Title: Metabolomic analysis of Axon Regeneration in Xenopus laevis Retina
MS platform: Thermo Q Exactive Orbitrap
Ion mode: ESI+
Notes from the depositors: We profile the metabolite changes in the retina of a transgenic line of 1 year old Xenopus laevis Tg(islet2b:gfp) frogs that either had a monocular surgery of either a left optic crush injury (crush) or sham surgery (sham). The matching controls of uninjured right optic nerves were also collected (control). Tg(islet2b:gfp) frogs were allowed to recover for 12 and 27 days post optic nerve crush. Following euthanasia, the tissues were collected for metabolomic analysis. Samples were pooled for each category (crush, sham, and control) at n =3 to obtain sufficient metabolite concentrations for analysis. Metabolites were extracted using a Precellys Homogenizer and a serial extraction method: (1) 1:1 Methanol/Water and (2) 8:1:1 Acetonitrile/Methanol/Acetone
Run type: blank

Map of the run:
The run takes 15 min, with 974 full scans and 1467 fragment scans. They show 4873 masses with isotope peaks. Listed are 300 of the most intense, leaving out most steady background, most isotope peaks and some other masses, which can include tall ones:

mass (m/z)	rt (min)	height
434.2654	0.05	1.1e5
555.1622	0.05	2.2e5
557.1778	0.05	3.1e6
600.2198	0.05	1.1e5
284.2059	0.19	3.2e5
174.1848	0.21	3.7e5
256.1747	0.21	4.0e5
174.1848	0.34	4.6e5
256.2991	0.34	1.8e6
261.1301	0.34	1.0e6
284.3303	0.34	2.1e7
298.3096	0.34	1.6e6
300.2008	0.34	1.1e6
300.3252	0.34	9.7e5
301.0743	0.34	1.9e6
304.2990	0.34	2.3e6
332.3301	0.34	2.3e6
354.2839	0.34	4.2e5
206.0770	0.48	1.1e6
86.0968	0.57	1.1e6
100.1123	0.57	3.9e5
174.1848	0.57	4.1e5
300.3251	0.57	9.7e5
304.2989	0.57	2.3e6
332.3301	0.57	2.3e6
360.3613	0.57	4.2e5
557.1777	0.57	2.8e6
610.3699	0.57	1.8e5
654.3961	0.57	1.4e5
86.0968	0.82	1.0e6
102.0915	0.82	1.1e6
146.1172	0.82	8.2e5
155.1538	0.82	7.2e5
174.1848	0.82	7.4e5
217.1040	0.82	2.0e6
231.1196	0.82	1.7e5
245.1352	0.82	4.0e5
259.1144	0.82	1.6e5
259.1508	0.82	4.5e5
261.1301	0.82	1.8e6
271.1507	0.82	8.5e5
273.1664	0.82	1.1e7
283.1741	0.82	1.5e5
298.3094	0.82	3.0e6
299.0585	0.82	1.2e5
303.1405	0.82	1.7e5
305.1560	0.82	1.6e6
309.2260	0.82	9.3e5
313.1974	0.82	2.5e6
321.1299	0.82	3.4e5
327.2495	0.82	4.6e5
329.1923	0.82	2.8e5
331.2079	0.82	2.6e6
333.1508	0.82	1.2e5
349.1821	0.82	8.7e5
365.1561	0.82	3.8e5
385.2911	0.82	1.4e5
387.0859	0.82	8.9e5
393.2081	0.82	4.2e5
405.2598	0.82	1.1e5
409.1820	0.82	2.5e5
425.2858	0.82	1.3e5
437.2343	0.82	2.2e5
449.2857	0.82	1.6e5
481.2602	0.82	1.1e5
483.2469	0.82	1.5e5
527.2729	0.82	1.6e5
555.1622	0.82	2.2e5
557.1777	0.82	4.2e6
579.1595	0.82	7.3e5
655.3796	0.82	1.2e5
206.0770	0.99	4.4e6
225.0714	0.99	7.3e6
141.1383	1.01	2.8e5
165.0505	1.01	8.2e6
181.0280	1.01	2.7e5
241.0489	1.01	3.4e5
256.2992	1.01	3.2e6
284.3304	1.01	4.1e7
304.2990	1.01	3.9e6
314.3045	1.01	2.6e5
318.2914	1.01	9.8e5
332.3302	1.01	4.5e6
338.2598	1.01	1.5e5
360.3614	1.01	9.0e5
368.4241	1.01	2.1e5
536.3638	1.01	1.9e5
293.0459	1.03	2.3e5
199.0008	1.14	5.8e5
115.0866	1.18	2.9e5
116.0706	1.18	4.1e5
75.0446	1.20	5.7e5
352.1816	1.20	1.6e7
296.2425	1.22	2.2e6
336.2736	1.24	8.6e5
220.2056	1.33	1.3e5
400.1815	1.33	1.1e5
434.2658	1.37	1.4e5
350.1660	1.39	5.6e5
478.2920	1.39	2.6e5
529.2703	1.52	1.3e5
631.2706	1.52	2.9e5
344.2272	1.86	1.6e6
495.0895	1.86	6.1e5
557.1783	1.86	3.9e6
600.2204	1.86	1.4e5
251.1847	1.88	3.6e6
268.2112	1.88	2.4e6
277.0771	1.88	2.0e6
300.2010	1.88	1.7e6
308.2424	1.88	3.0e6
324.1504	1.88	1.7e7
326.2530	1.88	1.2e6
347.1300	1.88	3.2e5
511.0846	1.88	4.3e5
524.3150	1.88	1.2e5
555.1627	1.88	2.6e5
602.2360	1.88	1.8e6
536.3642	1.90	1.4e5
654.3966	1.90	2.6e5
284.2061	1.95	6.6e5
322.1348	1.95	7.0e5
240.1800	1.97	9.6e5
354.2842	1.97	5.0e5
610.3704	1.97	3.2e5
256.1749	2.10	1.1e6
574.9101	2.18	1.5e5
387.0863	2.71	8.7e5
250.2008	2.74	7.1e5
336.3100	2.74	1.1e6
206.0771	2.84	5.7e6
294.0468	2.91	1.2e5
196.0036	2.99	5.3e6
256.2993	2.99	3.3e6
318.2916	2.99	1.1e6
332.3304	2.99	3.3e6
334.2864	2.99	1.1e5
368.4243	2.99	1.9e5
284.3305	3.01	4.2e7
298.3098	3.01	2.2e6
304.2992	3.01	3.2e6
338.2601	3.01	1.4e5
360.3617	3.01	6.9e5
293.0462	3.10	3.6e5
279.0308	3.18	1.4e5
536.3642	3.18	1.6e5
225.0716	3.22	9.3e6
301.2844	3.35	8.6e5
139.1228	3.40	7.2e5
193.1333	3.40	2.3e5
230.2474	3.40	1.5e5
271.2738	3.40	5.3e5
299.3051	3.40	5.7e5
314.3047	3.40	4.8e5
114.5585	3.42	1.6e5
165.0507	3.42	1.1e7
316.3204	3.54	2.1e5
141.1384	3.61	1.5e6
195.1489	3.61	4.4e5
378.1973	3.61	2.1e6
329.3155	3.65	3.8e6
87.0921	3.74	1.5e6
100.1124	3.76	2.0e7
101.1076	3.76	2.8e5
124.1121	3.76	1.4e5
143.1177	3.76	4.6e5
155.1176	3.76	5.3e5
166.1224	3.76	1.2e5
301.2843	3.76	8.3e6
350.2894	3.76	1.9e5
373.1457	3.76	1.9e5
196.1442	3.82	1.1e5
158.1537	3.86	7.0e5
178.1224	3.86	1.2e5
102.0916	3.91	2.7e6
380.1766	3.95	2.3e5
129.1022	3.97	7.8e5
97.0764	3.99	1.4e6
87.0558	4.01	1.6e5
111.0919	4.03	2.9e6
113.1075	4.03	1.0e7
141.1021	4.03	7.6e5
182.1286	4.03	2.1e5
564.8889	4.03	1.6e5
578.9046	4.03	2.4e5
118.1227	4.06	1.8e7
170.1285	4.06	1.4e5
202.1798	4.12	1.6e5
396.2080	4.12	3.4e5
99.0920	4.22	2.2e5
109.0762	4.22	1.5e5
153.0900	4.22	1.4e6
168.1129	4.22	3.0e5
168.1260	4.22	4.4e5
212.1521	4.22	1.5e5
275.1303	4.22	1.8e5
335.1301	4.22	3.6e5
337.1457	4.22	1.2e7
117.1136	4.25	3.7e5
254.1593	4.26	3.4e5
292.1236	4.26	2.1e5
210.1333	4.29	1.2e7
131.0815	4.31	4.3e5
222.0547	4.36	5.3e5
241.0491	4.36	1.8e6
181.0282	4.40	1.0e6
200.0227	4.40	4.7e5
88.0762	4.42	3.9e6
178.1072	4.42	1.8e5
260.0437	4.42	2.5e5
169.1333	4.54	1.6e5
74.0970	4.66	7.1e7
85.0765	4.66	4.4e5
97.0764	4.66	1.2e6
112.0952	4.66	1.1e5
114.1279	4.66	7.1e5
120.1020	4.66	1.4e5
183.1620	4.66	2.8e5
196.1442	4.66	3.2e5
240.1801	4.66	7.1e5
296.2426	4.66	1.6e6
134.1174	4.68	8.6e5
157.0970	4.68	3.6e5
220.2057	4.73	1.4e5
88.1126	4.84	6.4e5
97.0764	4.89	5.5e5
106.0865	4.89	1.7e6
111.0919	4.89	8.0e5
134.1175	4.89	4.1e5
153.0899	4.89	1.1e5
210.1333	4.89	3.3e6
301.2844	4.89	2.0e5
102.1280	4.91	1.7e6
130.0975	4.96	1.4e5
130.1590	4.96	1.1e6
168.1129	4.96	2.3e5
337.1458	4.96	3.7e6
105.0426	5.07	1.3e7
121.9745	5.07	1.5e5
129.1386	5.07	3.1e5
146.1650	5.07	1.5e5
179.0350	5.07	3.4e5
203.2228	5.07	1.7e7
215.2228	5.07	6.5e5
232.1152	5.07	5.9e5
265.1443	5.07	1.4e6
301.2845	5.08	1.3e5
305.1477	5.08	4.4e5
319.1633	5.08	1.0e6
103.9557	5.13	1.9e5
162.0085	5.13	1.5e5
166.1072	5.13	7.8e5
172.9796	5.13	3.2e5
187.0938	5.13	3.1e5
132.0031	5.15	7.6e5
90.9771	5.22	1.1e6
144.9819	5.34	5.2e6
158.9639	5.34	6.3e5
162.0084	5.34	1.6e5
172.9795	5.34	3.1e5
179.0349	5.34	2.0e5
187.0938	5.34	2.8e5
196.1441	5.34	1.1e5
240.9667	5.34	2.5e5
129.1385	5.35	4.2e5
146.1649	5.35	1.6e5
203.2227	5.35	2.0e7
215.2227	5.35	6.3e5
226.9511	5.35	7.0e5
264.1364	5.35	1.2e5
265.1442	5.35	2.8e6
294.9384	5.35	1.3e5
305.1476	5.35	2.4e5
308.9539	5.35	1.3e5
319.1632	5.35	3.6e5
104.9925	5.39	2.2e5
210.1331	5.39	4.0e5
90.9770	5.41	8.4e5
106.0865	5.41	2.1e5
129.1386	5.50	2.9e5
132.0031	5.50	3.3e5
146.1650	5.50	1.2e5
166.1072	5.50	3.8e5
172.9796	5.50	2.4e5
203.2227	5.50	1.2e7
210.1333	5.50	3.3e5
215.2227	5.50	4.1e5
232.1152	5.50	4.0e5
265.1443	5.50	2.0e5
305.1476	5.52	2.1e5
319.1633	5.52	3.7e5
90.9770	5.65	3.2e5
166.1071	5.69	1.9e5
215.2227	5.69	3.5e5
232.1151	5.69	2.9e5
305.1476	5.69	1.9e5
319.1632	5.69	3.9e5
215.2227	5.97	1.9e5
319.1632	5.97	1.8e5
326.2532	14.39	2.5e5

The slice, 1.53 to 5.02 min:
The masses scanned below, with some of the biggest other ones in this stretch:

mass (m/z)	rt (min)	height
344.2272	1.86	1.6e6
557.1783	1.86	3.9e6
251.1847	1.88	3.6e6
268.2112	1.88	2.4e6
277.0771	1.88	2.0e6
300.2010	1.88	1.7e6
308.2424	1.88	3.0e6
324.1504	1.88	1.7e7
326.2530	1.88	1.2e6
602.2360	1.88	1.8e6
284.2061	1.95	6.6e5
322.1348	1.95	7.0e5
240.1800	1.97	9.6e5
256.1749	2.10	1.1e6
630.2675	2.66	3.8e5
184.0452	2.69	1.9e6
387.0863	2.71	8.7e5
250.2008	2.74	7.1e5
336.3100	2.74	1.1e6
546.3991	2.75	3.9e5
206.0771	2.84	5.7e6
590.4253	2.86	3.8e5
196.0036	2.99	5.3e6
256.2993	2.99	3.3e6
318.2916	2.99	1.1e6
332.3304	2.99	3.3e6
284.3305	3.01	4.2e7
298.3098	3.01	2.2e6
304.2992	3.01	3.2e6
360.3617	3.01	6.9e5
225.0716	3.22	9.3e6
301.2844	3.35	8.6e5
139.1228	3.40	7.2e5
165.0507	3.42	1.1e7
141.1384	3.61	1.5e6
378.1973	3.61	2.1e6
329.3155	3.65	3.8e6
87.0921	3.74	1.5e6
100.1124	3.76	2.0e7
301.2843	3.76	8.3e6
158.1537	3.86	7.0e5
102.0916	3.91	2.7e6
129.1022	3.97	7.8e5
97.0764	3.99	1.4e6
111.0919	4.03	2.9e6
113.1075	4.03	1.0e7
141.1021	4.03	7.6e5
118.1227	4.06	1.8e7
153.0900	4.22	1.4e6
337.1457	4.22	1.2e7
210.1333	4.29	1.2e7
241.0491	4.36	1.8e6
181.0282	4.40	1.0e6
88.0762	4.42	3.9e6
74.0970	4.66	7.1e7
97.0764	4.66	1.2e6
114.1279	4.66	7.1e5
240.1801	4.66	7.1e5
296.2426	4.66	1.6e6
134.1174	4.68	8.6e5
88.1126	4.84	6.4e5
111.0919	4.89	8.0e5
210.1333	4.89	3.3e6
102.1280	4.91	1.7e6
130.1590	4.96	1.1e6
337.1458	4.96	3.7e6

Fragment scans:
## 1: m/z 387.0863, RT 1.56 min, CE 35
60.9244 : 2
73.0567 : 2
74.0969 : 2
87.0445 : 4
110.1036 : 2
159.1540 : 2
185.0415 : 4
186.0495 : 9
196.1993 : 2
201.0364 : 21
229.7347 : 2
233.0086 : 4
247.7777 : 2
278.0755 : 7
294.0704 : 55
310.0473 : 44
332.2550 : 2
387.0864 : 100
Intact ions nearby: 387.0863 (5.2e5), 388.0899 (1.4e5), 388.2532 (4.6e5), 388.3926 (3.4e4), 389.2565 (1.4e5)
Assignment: Small ions: 87.0445 C4H7O2+. Ranked ion formulas (unconfirmed): C20H19O6S+ 0.10; C18H20NaO6S+ 0.10. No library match.

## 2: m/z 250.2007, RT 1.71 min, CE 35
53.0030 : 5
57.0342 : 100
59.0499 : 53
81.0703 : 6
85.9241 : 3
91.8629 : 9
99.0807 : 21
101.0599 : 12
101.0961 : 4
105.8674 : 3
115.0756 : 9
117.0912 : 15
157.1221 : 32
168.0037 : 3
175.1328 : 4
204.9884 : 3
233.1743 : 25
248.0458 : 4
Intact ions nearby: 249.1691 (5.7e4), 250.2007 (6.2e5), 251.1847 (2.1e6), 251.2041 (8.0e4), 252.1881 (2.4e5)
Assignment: C12H28NO4+; most likely C12H24O4 as [M+NH4]+. No structure assigned. Estimated probability 0.86.
Peak assignments: 233.1743: C12H25O4+ loss of NH3 | 157.1221: C9H17O2+ | 117.0912: C6H13O2+ | 115.0756: C6H11O2+ | 101.0599: C5H9O2+ | 99.0807: C6H11O+ | 81.0703: C6H9+ | 59.0499: C3H7O+ | 57.0342: C3H5O+ | 53.0030: C3HO+

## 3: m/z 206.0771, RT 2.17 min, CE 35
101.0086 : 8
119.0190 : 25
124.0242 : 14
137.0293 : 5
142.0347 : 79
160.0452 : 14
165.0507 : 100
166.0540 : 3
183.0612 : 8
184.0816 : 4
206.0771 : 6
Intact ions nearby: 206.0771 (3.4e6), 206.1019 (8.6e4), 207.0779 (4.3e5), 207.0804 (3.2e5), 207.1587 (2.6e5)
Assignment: Probably not a sample metabolite as such: magnesium adduct ion, MgC8H12N3O2+. Estimated probability 0.76.

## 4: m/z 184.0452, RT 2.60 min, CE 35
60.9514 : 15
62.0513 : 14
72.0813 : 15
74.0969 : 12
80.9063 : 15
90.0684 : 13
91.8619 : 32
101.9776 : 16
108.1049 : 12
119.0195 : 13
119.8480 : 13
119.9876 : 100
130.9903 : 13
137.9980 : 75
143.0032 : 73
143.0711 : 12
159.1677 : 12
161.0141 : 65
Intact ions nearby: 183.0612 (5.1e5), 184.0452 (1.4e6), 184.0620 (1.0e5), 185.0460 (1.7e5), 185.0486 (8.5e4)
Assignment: No formula scored well. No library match.

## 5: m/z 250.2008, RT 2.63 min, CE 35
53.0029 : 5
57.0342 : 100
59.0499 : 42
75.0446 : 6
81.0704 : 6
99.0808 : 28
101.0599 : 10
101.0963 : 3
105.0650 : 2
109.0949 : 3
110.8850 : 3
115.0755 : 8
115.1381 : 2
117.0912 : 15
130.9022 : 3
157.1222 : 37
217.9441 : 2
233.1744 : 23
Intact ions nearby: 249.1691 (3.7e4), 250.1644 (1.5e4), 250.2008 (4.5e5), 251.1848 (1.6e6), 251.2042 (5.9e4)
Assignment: C12H28NO4+; most likely C12H24O4 as [M+NH4]+. No structure assigned. Estimated probability 0.86.
Peak assignments: 233.1744: C12H25O4+ loss of NH3 | 157.1222: C9H17O2+ | 117.0912: C6H13O2+ | 115.0755: C6H11O2+ | 101.0599: C5H9O2+ | 99.0808: C6H11O+ | 81.0704: C6H9+ | 75.0446: C3H7O2+ | 59.0499: C3H7O+ | 57.0342: C3H5O+ | 53.0029: C3HO+

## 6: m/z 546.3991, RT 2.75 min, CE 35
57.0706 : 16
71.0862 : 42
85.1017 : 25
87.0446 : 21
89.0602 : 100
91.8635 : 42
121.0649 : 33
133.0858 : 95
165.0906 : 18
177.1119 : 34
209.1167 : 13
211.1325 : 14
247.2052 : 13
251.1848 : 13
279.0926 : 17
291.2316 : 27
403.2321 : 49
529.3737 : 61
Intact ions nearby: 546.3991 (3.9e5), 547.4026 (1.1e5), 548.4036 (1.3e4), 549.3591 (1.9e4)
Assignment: Composition C29H56NO8+; not identified further. Estimated probability 1.00.
Peak assignments: 529.3737: C29H53O8+ loss of NH3 | 403.2321: C20H35O8+ | 291.2316: C19H31O2+ | 251.1848: C12H27O5+ | 247.2052: C17H27O+ | 211.1325: C12H19O3+ | 209.1167: C12H17O3+ | 165.0906: C10H13O2+ | 121.0649: C8H9O+ | 87.0446: C4H7O2+ | 85.1017: C6H13+ | 71.0862: C5H11+ | 57.0706: C4H9+

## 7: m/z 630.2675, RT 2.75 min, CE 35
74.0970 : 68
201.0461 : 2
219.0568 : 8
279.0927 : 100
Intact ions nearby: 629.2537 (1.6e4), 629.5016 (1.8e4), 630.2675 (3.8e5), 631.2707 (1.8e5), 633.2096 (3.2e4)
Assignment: Small ions: 74.0970 C4H12N+. Ranked ion formulas (unconfirmed): C29H45NO12P+ 0.27. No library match.

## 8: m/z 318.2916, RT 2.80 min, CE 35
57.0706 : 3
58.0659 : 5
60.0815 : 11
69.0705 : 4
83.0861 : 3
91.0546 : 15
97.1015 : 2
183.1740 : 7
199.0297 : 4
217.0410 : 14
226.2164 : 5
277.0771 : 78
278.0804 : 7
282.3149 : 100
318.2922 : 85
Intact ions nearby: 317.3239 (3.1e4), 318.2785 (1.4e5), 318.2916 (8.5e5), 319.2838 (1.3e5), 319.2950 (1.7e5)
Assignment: Neutral losses: HCl to 282.3149. Small ions: 91.0546 C7H7+, 60.0815 C3H10N+. No formula scored well. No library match.

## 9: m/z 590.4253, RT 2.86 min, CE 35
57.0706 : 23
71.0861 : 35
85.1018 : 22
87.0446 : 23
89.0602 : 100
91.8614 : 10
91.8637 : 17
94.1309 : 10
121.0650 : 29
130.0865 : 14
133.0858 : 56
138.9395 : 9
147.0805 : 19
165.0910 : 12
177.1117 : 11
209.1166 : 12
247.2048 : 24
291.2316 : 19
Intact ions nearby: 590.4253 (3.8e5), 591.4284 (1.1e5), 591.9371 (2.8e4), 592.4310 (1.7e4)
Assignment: Composition C31H60NO9+; not identified further. Estimated probability 1.00. Class: Phenol ethers.
Peak assignments: 291.2316: C19H31O2+ | 247.2048: C17H27O+ | 209.1166: C12H17O3+ | 165.0910: C10H13O2+ | 147.0805: C10H11O+ | 121.0650: C8H9O+ | 87.0446: C4H7O2+ | 85.1018: C6H13+ | 71.0861: C5H11+ | 57.0706: C4H9+

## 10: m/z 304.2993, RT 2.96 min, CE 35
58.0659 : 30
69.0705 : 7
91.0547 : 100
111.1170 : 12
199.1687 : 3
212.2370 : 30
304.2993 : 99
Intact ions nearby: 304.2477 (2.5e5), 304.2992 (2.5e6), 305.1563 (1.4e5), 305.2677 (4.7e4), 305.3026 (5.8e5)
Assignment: Composition C21H38N+; not identified further. Estimated probability 1.00. Class: Benzene and substituted derivatives.
Peak assignments: 304.2993: C21H38N+ (precursor) | 212.2370: C14H30N+ loss of C7H8 | 111.1170: C8H15+ | 91.0547: C7H7+ | 69.0705: C5H9+ | 58.0659: C3H8N+

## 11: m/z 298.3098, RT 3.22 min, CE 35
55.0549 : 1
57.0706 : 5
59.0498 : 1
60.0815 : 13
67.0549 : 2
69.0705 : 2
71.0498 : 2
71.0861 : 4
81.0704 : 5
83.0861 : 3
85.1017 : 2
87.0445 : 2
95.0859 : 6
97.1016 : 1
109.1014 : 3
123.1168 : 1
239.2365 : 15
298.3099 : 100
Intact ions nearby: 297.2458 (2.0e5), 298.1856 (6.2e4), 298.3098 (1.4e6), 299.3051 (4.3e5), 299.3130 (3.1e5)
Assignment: C19H40NO+; most likely C19H40NO as [M]+. No structure assigned. Estimated probability 0.76.
Peak assignments: 298.3099: C19H40NO+ (precursor) | 239.2365: C16H31O+ loss of C3H9N | 123.1168: C9H15+ | 109.1014: C8H13+ | 97.1016: C7H13+ | 95.0859: C7H11+ | 85.1017: C6H13+ | 83.0861: C6H11+ | 81.0704: C6H9+ | 71.0861: C5H11+ | 71.0498: C4H7O+ | 69.0705: C5H9+ | 67.0549: C5H7+ | 60.0815: C3H10N+ | 59.0498: C3H7O+ | 57.0706: C4H9+ | 55.0549: C4H7+
Ranked candidates for C19H40NO [M]+: CCCCCCCCCCCCC(=O)CCC[N+](C)(C)C (in silico): 0.15 | trimethyl(5-oxohexadecyl)azanium, CCCCCCCCCCCC(=O)CCCC[N+](C)(C)C: 0.05 | other: 0.80

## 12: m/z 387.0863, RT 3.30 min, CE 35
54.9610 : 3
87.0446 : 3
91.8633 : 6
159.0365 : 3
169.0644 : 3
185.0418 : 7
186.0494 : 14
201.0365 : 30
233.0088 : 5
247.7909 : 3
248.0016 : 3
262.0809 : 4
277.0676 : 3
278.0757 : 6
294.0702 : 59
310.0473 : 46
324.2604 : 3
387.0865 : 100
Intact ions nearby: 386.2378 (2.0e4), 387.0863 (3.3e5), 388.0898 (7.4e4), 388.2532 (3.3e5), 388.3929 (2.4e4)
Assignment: Best ion formula, uncertain: C24H19OS2+. Estimated probability 0.88. Class: Benzene and substituted derivatives.
Peak assignments: 387.0865: C24H19OS2+ (precursor) | 310.0473: C18H14OS2+• | 278.0757: C18H14OS+• | 277.0676: C18H13OS+ | 233.0088: C12H9OS2+ | 201.0365: C12H9OS+ | 186.0494: C12H10S+• | 185.0418: C12H9S+ | 169.0644: C12H9O+

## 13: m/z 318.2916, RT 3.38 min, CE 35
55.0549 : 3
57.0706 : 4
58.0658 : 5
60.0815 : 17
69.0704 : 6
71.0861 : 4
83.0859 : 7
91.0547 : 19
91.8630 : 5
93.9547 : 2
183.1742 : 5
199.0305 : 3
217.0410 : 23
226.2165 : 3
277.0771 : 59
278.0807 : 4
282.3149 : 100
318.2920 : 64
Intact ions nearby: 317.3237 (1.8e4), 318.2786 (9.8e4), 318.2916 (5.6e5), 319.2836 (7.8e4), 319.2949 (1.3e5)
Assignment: Neutral losses: HCl to 282.3149. Small ions: 91.0547 C7H7+, 83.0859 C6H11+, 69.0704 C5H9+, 60.0815 C3H10N+, 58.0658 C3H8N+. No formula scored well. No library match.

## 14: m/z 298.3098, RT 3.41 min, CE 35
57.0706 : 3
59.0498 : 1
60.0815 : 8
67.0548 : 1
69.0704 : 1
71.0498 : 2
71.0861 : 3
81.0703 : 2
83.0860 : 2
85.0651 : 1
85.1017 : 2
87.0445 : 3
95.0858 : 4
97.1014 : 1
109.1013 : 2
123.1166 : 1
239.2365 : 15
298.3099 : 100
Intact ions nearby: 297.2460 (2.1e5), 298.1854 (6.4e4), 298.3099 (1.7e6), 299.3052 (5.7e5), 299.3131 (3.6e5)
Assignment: C19H40NO+; most likely C19H40NO as [M]+. No structure assigned. Estimated probability 0.76.
Peak assignments: 298.3099: C19H40NO+ (precursor) | 239.2365: C16H31O+ loss of C3H9N | 123.1166: C9H15+ | 109.1013: C8H13+ | 97.1014: C7H13+ | 95.0858: C7H11+ | 85.1017: C6H13+ | 85.0651: C5H9O+ | 83.0860: C6H11+ | 81.0703: C6H9+ | 71.0861: C5H11+ | 71.0498: C4H7O+ | 69.0704: C5H9+ | 67.0548: C5H7+ | 60.0815: C3H10N+ | 59.0498: C3H7O+ | 57.0706: C4H9+
Ranked candidates for C19H40NO [M]+: CCCCCCCCCCCCC(=O)CCC[N+](C)(C)C (in silico): 0.15 | trimethyl(5-oxohexadecyl)azanium, CCCCCCCCCCCC(=O)CCCC[N+](C)(C)C: 0.05 | other: 0.80

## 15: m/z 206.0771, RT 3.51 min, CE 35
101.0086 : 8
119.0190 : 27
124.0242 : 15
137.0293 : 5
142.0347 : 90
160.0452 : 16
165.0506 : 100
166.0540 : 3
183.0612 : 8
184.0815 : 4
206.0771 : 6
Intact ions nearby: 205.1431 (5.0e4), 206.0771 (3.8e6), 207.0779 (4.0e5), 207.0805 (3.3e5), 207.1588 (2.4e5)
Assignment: Probably not a sample metabolite as such: magnesium adduct ion, MgC8H12N3O2+. Estimated probability 0.76.

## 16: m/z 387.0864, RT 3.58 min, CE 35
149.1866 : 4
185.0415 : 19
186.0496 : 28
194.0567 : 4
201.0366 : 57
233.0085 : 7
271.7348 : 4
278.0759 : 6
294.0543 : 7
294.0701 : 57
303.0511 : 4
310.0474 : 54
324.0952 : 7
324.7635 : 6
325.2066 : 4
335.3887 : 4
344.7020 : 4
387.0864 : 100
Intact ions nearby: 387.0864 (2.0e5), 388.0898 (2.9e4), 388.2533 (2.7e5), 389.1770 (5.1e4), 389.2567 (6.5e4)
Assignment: [M]+ of C24H19OS2; best candidate, uncertain: [4-(benzenesulfinyl)phenyl]-diphenylsulfanium, O=S(c1ccccc1)c1ccc([S+](c2ccccc2)c2ccccc2)cc1. Estimated probability 0.61.
Peak assignments: 387.0864: C24H19OS2+ (precursor) | 324.0952: C23H16S+• | 310.0474: C18H14OS2+• | 294.0543: C18H14S2+• | 233.0085: C12H9OS2+ | 201.0366: C12H9OS+ | 186.0496: C12H10S+• | 185.0415: C12H9S+
Ranked candidates for C24H19OS2 [M]+: [4-(benzenesulfinyl)phenyl]-diphenylsulfanium, O=S(c1ccccc1)c1ccc([S+](c2ccccc2)c2ccccc2)cc1: 0.61 | O=[S+](c1ccccc1)(c1ccccc1)c1ccc(Sc2ccccc2)cc1: 0.04 | other: 0.35

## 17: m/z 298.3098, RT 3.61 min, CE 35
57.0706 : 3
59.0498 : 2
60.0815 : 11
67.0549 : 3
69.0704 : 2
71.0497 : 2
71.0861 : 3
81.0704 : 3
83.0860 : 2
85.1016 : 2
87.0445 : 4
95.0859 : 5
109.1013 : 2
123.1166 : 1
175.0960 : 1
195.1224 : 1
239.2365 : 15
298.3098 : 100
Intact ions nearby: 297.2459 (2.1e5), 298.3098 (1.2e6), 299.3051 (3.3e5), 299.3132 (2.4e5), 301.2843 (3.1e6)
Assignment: C19H40NO+; most likely C19H40NO as [M]+. No structure assigned. Estimated probability 0.75.
Peak assignments: 298.3098: C19H40NO+ (precursor) | 239.2365: C16H31O+ loss of C3H9N | 123.1166: C9H15+ | 109.1013: C8H13+ | 95.0859: C7H11+ | 85.1016: C6H13+ | 83.0860: C6H11+ | 81.0704: C6H9+ | 71.0861: C5H11+ | 71.0497: C4H7O+ | 69.0704: C5H9+ | 67.0549: C5H7+ | 60.0815: C3H10N+ | 59.0498: C3H7O+ | 57.0706: C4H9+
Ranked candidates for C19H40NO [M]+: CCCCCCCCCCCCC(=O)CCC[N+](C)(C)C (in silico): 0.15 | trimethyl(5-oxohexadecyl)azanium, CCCCCCCCCCCC(=O)CCCC[N+](C)(C)C: 0.05 | other: 0.80

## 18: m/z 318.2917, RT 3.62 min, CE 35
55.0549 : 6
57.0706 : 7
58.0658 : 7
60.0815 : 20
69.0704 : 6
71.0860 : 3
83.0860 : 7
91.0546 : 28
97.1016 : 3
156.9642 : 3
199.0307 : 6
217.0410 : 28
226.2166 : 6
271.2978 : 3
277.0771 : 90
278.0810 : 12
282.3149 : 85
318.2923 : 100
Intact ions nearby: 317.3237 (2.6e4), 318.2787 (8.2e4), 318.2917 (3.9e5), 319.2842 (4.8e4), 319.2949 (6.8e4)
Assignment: Neutral losses: HCl to 282.3149. Small ions: 91.0546 C7H7+, 83.0860 C6H11+, 69.0704 C5H9+, 60.0815 C3H10N+, 58.0658 C3H8N+, 57.0706 C4H9+, 55.0549 C4H7+. No formula scored well. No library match.

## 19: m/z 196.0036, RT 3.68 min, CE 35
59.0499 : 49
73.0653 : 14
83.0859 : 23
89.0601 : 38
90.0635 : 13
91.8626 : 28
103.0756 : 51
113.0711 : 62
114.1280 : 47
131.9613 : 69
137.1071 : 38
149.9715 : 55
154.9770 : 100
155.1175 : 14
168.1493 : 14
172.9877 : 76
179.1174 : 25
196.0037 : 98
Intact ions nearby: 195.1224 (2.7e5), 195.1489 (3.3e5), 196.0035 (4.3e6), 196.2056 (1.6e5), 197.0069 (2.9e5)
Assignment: Likely inorganic or metal-containing ion. This scan alone may not settle the call. Estimated probability 0.78.

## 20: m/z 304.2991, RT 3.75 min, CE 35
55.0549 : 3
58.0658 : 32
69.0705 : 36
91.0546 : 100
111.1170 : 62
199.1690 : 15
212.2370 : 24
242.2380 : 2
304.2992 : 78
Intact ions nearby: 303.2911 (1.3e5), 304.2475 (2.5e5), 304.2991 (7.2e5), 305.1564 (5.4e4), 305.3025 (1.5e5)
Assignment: Likely Benzododecinium, CCCCCCCCCCCC[N+](C)(C)Cc1ccccc1 or a close isomer (C21H38N, [M]+). Estimated probability 0.90.
Peak assignments: 304.2992: C21H38N+ (precursor) | 212.2370: C14H30N+ loss of C7H8 | 111.1170: C8H15+ | 91.0546: C7H7+ | 69.0705: C5H9+ | 58.0658: C3H8N+

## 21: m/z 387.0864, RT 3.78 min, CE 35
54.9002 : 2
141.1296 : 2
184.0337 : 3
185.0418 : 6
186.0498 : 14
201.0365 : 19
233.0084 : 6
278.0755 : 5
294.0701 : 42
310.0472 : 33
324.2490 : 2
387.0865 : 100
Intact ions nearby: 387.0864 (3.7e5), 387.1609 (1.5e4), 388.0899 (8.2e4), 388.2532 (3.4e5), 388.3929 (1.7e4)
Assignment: Best ion formula, uncertain: C24H19OS2+. Estimated probability 0.88.
Peak assignments: 387.0865: C24H19OS2+ (precursor) | 310.0472: C18H14OS2+• | 278.0755: C18H14OS+• | 233.0084: C12H9OS2+ | 201.0365: C12H9OS+ | 186.0498: C12H10S+• | 185.0418: C12H9S+

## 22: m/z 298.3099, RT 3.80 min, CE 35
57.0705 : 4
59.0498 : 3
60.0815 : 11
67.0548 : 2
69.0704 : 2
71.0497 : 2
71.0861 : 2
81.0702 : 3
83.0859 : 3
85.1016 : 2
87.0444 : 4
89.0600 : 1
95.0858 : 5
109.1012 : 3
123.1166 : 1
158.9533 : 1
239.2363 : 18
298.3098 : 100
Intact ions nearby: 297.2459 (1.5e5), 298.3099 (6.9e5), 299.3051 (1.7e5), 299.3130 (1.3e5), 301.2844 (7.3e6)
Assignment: C19H40NO+; most likely C19H40NO as [M]+. No structure assigned. Estimated probability 0.75.
Peak assignments: 298.3098: C19H40NO+ (precursor) | 239.2363: C16H31O+ loss of C3H9N | 123.1166: C9H15+ | 109.1012: C8H13+ | 95.0858: C7H11+ | 85.1016: C6H13+ | 83.0859: C6H11+ | 81.0702: C6H9+ | 71.0861: C5H11+ | 71.0497: C4H7O+ | 69.0704: C5H9+ | 67.0548: C5H7+ | 60.0815: C3H10N+ | 59.0498: C3H7O+ | 57.0705: C4H9+
Ranked candidates for C19H40NO [M]+: CCCCCCCCCCCCC(=O)CCC[N+](C)(C)C (in silico): 0.15 | trimethyl(5-oxohexadecyl)azanium, CCCCCCCCCCCC(=O)CCCC[N+](C)(C)C: 0.05 | other: 0.80

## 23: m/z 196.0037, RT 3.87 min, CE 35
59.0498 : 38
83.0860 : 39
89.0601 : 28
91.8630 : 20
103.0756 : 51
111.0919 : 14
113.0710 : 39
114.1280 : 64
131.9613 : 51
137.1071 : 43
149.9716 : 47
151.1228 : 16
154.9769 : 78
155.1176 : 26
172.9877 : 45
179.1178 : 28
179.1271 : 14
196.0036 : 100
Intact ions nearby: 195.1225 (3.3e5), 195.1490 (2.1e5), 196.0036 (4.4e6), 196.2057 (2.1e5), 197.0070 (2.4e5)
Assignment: Likely inorganic or metal-containing ion. This scan alone may not settle the call. Estimated probability 0.78.

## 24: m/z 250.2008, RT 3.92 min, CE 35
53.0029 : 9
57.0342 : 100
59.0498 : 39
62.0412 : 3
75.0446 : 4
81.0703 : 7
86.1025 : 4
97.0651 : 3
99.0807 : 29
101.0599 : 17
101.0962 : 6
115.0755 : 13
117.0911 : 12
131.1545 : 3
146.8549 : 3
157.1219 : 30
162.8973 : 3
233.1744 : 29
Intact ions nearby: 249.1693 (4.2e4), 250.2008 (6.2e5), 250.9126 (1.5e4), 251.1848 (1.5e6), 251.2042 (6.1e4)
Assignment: C12H28NO4+; most likely C12H24O4 as [M+NH4]+. No structure assigned. Estimated probability 0.86.
Peak assignments: 233.1744: C12H25O4+ loss of NH3 | 157.1219: C9H17O2+ | 117.0911: C6H13O2+ | 115.0755: C6H11O2+ | 101.0962: C6H13O+ | 101.0599: C5H9O2+ | 99.0807: C6H11O+ | 81.0703: C6H9+ | 59.0498: C3H7O+ | 57.0342: C3H5O+ | 53.0029: C3HO+

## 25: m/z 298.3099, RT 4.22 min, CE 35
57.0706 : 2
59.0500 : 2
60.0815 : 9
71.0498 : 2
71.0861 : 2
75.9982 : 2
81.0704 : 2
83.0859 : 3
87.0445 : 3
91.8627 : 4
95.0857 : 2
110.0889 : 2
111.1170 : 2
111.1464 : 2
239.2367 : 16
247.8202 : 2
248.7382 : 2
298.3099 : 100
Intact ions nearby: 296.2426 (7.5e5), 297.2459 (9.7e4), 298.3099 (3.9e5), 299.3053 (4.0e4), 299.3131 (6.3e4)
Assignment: Composition C19H40NO+; not identified further. Estimated probability 0.98.
Peak assignments: 298.3099: C19H40NO+ (precursor) | 239.2367: C16H31O+ loss of C3H9N | 111.1170: C8H15+ | 95.0857: C7H11+ | 83.0859: C6H11+ | 81.0704: C6H9+ | 71.0861: C5H11+ | 71.0498: C4H7O+ | 60.0815: C3H10N+ | 59.0500: C3H7O+ | 57.0706: C4H9+
Ranked candidates for C19H40NO [M]+: trimethyl(5-oxohexadecyl)azanium, CCCCCCCCCCCC(=O)CCCC[N+](C)(C)C: 0.13 | CCCCCCCCCCCCC(=O)CCC[N+](C)(C)C (in silico): 0.06 | other: 0.81

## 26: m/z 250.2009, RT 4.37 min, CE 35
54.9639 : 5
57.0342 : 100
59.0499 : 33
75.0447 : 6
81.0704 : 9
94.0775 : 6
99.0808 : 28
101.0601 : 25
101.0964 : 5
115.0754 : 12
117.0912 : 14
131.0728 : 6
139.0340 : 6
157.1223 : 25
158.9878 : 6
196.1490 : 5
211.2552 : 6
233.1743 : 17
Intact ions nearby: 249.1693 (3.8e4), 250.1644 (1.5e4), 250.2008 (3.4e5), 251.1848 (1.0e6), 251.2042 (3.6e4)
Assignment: C12H28NO4+; most likely C12H24O4 as [M+NH4]+. No structure assigned. Estimated probability 0.85.
Peak assignments: 233.1743: C12H25O4+ loss of NH3 | 157.1223: C9H17O2+ | 117.0912: C6H13O2+ | 115.0754: C6H11O2+ | 101.0964: C6H13O+ | 101.0601: C5H9O2+ | 99.0808: C6H11O+ | 81.0704: C6H9+ | 75.0447: C3H7O2+ | 59.0499: C3H7O+ | 57.0342: C3H5O+

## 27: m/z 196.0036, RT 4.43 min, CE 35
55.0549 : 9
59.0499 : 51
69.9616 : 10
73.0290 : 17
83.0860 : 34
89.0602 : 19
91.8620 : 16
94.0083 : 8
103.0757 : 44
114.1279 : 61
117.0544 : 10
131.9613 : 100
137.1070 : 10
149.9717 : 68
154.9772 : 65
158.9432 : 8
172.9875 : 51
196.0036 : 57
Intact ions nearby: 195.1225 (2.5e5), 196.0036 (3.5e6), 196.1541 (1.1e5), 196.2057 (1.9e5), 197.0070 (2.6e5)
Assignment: Likely inorganic or metal-containing ion. Estimated probability 0.80.

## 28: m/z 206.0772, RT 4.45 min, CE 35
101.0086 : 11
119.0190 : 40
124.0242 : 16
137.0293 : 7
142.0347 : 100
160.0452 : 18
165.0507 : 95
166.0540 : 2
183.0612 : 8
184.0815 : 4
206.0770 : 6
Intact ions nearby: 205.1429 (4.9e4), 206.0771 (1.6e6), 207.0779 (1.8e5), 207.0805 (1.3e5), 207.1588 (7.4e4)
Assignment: Probably not a sample metabolite as such: magnesium adduct ion, MgC8H12N3O2+. Estimated probability 0.76.

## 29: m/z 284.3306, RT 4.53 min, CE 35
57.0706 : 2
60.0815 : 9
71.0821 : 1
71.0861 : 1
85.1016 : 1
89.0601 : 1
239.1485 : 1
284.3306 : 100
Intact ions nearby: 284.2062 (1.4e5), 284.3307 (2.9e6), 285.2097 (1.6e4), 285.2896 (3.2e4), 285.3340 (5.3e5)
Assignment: C19H42N+; most likely C19H42N as [M]+. No structure assigned. Estimated probability 0.98. Class: Organonitrogen compounds.
Peak assignments: 284.3306: C19H42N+ (precursor) | 85.1016: C6H13+ | 71.0861: C5H11+ | 60.0815: C3H10N+ | 57.0706: C4H9+
Ranked candidates for C19H42N [M]+: cetrimonium, CCCCCCCCCCCCCCCC[N+](C)(C)C: 0.14 | other: 0.86

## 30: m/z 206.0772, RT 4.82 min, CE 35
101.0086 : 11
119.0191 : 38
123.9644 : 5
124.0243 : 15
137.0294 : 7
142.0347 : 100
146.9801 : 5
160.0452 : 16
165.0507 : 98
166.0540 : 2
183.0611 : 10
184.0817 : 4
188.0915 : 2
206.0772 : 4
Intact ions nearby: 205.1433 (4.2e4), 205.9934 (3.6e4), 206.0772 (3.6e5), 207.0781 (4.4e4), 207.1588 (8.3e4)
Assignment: Probably not a sample metabolite as such: magnesium adduct ion, MgC8H12N3O2+. Estimated probability 0.76.

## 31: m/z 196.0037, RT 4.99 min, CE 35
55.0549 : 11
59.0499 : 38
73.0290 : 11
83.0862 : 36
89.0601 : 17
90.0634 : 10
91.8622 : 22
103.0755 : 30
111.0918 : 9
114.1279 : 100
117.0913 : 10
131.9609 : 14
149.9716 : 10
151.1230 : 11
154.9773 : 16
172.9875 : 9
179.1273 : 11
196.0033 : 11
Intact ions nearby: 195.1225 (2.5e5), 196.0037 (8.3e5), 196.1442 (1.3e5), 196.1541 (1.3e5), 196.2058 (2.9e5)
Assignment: No formula scored well. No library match.

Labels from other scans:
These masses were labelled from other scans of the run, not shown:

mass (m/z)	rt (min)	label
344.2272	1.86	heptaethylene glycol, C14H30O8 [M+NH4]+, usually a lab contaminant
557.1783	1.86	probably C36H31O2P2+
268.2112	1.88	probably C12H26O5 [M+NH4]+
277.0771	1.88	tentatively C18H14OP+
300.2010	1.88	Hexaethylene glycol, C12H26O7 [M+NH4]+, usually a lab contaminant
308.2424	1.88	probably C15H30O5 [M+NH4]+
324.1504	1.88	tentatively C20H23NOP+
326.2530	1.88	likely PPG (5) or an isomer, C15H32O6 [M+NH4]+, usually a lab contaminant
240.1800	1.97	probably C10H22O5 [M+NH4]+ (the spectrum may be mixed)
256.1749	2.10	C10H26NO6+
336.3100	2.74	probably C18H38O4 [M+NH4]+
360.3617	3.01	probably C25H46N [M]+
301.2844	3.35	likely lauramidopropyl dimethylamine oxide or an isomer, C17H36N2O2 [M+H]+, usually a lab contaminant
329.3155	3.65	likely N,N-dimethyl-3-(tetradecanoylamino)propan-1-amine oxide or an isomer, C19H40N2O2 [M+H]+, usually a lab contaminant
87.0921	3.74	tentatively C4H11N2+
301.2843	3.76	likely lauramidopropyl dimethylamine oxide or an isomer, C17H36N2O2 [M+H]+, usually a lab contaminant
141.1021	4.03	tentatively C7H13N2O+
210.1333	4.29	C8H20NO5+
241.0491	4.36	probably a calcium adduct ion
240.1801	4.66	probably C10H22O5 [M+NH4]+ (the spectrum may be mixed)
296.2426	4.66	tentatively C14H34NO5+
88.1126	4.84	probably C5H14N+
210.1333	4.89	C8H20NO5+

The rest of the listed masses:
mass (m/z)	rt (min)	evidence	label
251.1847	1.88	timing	probably [M+H]+ of the molecule that gives 268.2112 (C12H26O5)
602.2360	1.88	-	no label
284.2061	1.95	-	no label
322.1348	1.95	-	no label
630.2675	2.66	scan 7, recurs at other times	no label (perhaps background, or a peak's tail)
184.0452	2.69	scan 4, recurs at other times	no label (perhaps background, or a peak's tail)
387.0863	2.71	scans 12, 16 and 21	tentatively [4-(benzenesulfinyl)phenyl]-diphenylsulfanium, C24H19OS2 [M]+
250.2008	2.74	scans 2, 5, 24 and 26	probably C12H24O4 [M+NH4]+
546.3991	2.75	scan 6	C29H56NO8+
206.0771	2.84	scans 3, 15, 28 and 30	probably a magnesium adduct ion
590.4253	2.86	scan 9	C31H60NO9+
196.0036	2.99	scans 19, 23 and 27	probably an inorganic or metal-containing ion
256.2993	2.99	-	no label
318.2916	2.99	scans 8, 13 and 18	no label
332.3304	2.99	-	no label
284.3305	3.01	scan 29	probably C19H42N [M]+
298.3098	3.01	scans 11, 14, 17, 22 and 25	probably C19H40NO [M]+
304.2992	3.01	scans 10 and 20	likely Benzododecinium or an isomer, C21H38N [M]+, usually a lab contaminant
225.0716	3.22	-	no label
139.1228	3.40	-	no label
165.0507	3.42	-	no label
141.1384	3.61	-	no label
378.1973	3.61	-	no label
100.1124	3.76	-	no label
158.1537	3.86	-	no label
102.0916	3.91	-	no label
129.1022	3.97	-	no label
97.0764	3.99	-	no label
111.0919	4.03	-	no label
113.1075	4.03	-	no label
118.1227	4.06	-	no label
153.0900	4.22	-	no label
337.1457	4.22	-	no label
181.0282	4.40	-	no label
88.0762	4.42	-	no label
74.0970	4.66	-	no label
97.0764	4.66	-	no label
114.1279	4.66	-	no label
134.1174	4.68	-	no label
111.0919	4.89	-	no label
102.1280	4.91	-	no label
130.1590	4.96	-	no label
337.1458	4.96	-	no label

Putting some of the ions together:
- At 1.88 min, 2 masses probably come from one molecule, C12H26O5: 268.2112 [M+NH4]+ and 251.1847 [M+H]+.